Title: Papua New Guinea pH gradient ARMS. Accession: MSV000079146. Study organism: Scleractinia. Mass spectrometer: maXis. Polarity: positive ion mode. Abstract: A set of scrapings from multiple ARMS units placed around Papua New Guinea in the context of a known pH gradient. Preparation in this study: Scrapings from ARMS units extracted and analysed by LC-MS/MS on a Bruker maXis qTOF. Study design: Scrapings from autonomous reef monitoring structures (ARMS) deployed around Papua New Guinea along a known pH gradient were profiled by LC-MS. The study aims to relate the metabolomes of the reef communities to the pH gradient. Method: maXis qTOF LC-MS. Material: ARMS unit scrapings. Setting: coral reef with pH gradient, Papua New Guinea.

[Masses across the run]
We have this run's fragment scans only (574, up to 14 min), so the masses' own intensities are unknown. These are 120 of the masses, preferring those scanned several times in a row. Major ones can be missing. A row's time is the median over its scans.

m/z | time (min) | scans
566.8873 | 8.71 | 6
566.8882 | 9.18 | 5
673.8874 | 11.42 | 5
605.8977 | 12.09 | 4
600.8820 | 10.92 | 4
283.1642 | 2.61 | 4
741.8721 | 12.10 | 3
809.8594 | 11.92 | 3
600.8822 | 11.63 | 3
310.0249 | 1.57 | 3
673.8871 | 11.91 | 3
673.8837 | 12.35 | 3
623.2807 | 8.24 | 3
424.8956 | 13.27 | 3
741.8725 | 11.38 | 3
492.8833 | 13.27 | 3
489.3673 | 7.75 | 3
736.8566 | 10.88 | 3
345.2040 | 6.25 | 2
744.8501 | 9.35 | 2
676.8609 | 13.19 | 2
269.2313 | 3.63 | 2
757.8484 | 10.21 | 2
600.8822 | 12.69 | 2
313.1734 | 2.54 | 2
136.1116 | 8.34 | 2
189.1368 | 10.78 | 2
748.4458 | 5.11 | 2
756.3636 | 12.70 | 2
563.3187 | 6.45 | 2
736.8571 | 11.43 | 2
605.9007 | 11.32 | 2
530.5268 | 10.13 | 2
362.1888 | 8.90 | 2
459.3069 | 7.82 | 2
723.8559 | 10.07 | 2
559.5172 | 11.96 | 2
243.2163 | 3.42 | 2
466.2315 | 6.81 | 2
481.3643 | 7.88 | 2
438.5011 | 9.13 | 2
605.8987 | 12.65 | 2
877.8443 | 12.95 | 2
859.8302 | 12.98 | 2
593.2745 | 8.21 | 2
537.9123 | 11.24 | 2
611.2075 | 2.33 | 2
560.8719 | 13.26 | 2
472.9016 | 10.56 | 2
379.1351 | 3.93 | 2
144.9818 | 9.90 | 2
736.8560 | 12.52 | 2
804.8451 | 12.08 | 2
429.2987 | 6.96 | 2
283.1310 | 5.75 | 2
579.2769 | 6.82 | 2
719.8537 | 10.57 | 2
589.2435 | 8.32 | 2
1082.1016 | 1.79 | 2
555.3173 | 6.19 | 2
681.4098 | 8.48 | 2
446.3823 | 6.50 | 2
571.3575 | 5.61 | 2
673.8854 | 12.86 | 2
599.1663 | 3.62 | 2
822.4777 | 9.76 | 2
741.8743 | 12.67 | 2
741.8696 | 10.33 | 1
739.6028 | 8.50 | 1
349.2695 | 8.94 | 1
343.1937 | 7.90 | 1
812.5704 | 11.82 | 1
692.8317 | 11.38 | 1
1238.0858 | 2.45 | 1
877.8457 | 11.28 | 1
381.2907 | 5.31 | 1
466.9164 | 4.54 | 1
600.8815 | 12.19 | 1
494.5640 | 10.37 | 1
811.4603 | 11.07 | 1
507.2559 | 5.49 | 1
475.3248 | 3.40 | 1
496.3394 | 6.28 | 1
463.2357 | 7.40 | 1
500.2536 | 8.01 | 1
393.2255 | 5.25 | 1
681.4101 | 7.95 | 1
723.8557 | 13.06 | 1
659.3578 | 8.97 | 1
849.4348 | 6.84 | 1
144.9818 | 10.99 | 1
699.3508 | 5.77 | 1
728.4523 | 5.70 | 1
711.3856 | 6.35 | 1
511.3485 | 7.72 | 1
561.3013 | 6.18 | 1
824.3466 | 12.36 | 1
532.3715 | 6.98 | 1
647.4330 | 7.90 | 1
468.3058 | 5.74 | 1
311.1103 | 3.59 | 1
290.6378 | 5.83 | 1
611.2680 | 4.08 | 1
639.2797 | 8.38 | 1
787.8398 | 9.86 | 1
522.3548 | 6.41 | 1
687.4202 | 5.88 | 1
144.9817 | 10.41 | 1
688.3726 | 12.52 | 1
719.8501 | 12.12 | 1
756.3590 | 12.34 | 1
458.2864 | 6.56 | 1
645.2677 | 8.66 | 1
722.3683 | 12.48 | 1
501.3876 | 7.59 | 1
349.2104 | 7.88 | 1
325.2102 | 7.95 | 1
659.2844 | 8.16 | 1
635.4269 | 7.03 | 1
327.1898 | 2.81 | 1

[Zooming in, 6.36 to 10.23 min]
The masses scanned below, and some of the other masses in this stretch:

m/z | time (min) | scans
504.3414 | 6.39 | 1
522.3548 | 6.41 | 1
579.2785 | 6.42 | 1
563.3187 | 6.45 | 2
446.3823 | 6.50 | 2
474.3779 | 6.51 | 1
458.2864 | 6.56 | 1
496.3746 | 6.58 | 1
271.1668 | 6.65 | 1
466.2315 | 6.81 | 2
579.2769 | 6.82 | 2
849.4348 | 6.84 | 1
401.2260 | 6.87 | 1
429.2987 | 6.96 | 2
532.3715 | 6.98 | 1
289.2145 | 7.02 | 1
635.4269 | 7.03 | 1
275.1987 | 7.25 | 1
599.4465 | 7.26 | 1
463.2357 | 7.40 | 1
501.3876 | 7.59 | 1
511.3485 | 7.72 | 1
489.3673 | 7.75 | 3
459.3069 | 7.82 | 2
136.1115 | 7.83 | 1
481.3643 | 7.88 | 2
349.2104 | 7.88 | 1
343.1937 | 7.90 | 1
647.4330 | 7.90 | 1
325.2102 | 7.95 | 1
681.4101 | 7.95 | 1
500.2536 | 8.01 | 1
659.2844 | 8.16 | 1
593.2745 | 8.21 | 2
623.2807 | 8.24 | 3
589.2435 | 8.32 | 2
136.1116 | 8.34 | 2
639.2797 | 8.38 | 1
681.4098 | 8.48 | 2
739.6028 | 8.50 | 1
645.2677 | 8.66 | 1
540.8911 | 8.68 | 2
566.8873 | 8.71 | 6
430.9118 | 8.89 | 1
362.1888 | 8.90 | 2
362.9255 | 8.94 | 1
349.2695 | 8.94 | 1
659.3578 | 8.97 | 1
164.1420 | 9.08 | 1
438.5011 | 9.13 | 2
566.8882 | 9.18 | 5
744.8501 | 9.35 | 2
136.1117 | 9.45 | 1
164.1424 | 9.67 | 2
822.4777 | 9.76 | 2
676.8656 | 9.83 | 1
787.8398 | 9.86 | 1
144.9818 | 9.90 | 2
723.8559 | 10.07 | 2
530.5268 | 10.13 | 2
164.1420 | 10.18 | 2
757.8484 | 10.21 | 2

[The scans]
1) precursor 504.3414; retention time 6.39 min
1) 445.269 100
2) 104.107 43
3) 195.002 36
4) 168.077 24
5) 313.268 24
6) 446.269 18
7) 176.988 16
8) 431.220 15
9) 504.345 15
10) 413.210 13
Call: A weak lead: LPC O-16:0, C24H52NO6P, [M+Na]+. Confidence 0.58.
Peak assignments:
- 104.107 C5H14NO+
- 195.002 C3H9NaO6P+
- 445.269 C21H43NaO6P+ (loss of C3H9N)
- 504.345 C24H52NNaO6P+ precursor

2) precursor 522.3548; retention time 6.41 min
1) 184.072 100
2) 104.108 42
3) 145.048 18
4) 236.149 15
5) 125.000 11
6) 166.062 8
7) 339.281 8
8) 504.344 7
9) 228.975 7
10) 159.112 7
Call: Ion formula C26H53NO7P+; adduct and structure open. Confidence 0.99. Class: Glycerophospholipids.
Peak assignments:
- 104.108 C5H14NO+
- 125.000 C2H6O4P+
- 145.048 C6H9O4+
- 166.062 C5H13NO3P+
- 184.072 C5H15NO4P+
- 504.344 C26H51NO6P+ (loss of H2O)

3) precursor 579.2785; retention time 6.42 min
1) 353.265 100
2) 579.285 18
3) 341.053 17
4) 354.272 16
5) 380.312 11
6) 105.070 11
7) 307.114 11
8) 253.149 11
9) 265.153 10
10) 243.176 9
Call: A weak lead: SQMG 16:0, C25H48O11S, [M+Na]+. Confidence 0.60.
Peak assignments:
- 105.070 C8H9+
- 253.149 C11H25O4S+

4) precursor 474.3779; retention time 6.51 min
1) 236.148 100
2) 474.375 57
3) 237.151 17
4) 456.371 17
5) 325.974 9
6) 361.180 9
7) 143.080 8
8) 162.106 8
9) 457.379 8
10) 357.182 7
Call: Ion formula probably C26H52NO6+. Confidence 0.82.
Peak assignments:
- 236.148 C10H22NO5+
- 456.371 C26H50NO5+ (loss of H2O)
- 474.375 C26H52NO6+ precursor

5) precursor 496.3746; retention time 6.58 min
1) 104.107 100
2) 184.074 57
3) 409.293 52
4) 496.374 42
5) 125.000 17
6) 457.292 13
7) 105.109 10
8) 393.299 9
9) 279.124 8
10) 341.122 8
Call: A weak lead: LPC O-17:0, C25H54NO6P, [M+H]+. Confidence 0.58.
Peak assignments:
- 104.107 C5H14NO+
- 125.000 C2H6O4P+
- 496.374 C25H55NO6P+ precursor

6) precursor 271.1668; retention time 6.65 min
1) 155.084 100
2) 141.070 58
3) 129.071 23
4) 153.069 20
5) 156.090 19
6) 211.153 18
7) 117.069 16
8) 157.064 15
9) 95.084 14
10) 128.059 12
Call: Ion formula probably C18H23O2+. Confidence 0.60.
Peak assignments:
- 95.084 C7H11+ (loss of C11H12O2)
- 117.069 C9H9+ (loss of C9H14O2)
- 129.071 C10H9+ (loss of C8H14O2)
- 141.070 C11H9+ (loss of C7H14O2)
- 153.069 C12H9+ (loss of C6H14O2)
- 155.084 C12H11+ (loss of C6H12O2)
- 157.064 C11H9O+ (loss of C7H14O)
Chance of each structure for C18H22O2 [M+H]+:
- Trenbolone, CC12C=CC3=C(CC=C4CC(=O)CCC43)C1CCC2O (21%)
- none of these (79%)

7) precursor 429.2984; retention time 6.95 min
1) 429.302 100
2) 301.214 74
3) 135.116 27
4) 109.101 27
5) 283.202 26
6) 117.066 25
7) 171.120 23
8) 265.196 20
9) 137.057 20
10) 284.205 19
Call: Ion formula probably C27H41O4+. Confidence 0.83.
Peak assignments:
- 109.101 C8H13+
- 135.116 C10H15+
- 265.196 C20H25+ (loss of C7H16O4)
- 283.202 C20H27O+ (loss of C7H14O3)
- 301.214 C20H29O2+ (loss of C7H12O2)
- 429.302 C27H41O4+ precursor

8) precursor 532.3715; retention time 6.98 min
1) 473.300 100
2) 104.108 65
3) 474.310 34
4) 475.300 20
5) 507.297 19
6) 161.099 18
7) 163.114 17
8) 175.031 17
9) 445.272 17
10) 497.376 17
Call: Ion formula C26H56NNaO6P+; adduct and structure open. This scan alone may not settle the call.

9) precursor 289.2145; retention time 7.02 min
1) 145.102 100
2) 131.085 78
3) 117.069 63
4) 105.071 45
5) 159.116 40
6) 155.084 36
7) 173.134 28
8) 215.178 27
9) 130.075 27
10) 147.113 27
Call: Ion formula C19H29O2+; adduct and structure open. Confidence 0.95.
Peak assignments:
- 105.071 C8H9+ (loss of C11H20O2)
- 117.069 C9H9+ (loss of C10H20O2)
- 131.085 C10H11+ (loss of C9H18O2)
- 145.102 C11H13+ (loss of C8H16O2)
- 155.084 C12H11+
- 159.116 C12H15+ (loss of C7H14O2)
- 173.134 C13H17+ (loss of C6H12O2)
- 215.178 C16H23+ (loss of C3H6O2)

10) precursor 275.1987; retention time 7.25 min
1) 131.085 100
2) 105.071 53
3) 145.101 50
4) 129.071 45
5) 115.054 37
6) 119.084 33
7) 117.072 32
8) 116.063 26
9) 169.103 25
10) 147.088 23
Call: Ion formula probably C18H27O2+. Confidence 0.73.
Peak assignments:
- 105.071 C8H9+ (loss of C10H18O2)
- 115.054 C9H7+ (loss of C9H20O2)
- 119.084 C9H11+ (loss of C9H16O2)
- 129.071 C10H9+ (loss of C8H18O2)
- 131.085 C10H11+ (loss of C8H16O2)
- 145.101 C11H13+ (loss of C7H14O2)

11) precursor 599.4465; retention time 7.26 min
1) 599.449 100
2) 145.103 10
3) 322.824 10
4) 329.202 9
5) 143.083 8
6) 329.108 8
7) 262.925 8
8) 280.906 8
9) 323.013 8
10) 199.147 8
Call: Ion formula probably C32H64NaO8+. This ion alone may not settle the call.

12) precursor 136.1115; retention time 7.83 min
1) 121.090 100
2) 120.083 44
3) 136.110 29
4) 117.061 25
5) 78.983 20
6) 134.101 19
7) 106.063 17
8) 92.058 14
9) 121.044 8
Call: Ion formula C9H14N+; adduct and structure open. Some main peaks are unassigned, so the spectrum may be mixed.

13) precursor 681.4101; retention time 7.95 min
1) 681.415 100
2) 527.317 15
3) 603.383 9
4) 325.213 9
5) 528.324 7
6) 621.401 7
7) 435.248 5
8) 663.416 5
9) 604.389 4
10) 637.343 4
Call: [M+Na]+ of C42H58O6; a weak lead is Fucoxanthin, CC(=O)OC1CC(C)(C)C(=C=CC(C)=CC=CC(C)=CC=CC=C(C)C=CC=C(C)C(=O)CC23OC2(C)CC(O)CC3(C)C)C(C)(O)C1 or something close to it. This ion alone may not settle the call. Confidence 0.60.
Peak assignments:
- 637.343 C39H50NaO6+ (loss of C3H8)
- 681.415 C42H58NaO6+ precursor

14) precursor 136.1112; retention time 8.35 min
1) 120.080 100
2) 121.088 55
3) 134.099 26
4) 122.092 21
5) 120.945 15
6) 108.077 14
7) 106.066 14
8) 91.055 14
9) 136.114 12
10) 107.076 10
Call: Ion formula C9H14N+; adduct and structure open. Confidence 1.00. Class: Pyridines and derivatives.
Peak assignments:
- 91.055 C7H7+ (loss of C2H7N)
- 106.066 C7H8N+ (loss of C2H6)
- 120.080 C8H10N+ (loss of CH4)

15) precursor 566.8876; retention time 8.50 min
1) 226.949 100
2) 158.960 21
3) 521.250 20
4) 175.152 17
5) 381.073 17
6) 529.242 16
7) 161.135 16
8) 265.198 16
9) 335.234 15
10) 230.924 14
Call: Reads as salt cluster ion. This scan alone may not settle the call. Confidence 0.83.

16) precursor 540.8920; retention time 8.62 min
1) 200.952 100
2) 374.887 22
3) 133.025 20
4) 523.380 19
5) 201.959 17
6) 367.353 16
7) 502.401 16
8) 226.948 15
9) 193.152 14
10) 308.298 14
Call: Reads as inorganic or metal-containing ion. This scan alone may not settle the call. Confidence 0.63.

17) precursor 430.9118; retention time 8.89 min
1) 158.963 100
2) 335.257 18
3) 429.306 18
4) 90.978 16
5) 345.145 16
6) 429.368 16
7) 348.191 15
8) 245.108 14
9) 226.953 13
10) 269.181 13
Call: Reads as salt cluster ion. This scan alone may not settle the call. Confidence 0.71.

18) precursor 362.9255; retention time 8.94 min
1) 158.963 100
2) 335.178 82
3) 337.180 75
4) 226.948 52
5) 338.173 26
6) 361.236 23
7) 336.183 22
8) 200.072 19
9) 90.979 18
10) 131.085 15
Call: Reads as salt cluster ion. This scan alone may not settle the call. Confidence 0.72.

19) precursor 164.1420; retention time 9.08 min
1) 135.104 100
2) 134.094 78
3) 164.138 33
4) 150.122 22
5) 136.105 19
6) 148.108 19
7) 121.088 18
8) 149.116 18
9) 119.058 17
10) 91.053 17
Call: Ion formula probably C11H18N+. This scan alone may not settle the call. Some main peaks are unassigned, so the spectrum may be mixed.

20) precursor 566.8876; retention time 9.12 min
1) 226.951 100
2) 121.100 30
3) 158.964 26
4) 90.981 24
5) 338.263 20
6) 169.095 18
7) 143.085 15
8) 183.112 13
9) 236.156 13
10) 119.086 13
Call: Reads as salt cluster ion. This scan alone may not settle the call. Confidence 0.66.

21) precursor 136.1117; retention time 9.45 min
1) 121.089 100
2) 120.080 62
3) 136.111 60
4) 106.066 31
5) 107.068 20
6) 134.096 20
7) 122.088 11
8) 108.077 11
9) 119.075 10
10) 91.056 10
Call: Ion formula C9H14N+; adduct and structure open. Confidence 1.00. Class: Pyridines and derivatives.
Peak assignments:
- 91.056 C7H7+ (loss of C2H7N)
- 106.066 C7H8N+ (loss of C2H6)
- 120.080 C8H10N+ (loss of CH4)
- 136.111 C9H14N+ precursor

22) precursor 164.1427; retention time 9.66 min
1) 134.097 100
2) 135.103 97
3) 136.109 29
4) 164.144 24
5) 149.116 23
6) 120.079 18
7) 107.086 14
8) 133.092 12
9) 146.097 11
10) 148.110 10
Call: Likely formula C11H17N ([M+H]+, ion C11H18N+). Confidence 0.98. Class: Pyridines and derivatives.
Peak assignments:
- 107.086 C8H11+ (loss of C3H7N)
- 120.079 C8H10N+ (loss of C3H8)
- 134.097 C9H12N+ (loss of C2H6)
- 164.144 C11H18N+ precursor

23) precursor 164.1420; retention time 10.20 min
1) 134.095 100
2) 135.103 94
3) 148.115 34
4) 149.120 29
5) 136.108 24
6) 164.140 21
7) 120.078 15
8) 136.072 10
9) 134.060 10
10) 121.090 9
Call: Likely formula C11H17N ([M+H]+, ion C11H18N+). Confidence 0.98. Class: Pyridines and derivatives.
Peak assignments:
- 134.095 C9H12N+ (loss of C2H6)

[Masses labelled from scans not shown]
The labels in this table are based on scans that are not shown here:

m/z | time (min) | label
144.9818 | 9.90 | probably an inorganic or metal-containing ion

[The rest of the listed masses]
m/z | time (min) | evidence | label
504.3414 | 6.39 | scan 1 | tentatively LPC O-16:0, C24H52NO6P [M+Na]+
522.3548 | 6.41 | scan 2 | C26H53NO7P+
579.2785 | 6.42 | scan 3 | tentatively SQMG 16:0, C25H48O11S [M+Na]+
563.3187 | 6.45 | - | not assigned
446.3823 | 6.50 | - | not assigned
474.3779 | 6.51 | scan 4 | tentatively C26H52NO6+
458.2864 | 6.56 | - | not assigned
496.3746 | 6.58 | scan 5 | tentatively LPC O-17:0, C25H54NO6P [M+H]+
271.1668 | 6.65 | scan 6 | tentatively C18H23O2+
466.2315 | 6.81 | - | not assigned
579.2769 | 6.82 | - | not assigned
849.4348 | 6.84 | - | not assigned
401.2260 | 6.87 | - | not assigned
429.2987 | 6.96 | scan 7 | tentatively C27H41O4+
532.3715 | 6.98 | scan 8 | probably C26H56NNaO6P+
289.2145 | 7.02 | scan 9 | C19H29O2+
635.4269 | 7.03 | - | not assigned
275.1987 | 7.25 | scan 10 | tentatively C18H27O2+
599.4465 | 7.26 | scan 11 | tentatively C32H64NaO8+
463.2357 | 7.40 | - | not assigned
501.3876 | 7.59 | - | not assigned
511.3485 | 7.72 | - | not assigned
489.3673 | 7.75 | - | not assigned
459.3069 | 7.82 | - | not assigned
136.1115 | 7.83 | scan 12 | probably C9H14N+ (the spectrum may be mixed)
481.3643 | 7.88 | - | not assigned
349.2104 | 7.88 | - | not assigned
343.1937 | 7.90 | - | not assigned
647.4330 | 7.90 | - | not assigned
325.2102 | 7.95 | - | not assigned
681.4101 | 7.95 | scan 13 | tentatively Fucoxanthin or an isomer, C42H58O6 [M+Na]+
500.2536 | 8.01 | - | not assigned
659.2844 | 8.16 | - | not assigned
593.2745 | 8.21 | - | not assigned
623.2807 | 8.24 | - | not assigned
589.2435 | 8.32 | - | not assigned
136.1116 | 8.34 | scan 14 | C9H14N+
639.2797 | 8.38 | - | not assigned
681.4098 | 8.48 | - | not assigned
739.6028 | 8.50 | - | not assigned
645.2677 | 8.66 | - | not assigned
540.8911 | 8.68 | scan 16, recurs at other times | probably an inorganic or metal-containing ion (perhaps background, or a peak's tail)
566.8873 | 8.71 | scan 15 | probably a salt cluster ion
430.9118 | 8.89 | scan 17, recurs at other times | probably a salt cluster ion (perhaps background, or a peak's tail)
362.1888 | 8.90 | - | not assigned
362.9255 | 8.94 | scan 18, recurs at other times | probably a salt cluster ion (perhaps background, or a peak's tail)
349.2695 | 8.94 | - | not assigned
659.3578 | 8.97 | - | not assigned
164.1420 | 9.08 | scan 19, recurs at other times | tentatively C11H18N+ (the spectrum may be mixed) (perhaps background, or a peak's tail)
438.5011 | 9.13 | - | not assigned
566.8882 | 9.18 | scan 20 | probably a salt cluster ion
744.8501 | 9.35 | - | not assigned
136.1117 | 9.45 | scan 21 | C9H14N+
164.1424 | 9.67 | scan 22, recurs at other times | probably C11H17N [M+H]+ (perhaps background, or a peak's tail)
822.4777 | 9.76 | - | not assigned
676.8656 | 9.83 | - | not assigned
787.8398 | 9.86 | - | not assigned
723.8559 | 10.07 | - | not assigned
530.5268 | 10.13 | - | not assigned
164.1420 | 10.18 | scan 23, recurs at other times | probably C11H17N [M+H]+ (perhaps background, or a peak's tail)
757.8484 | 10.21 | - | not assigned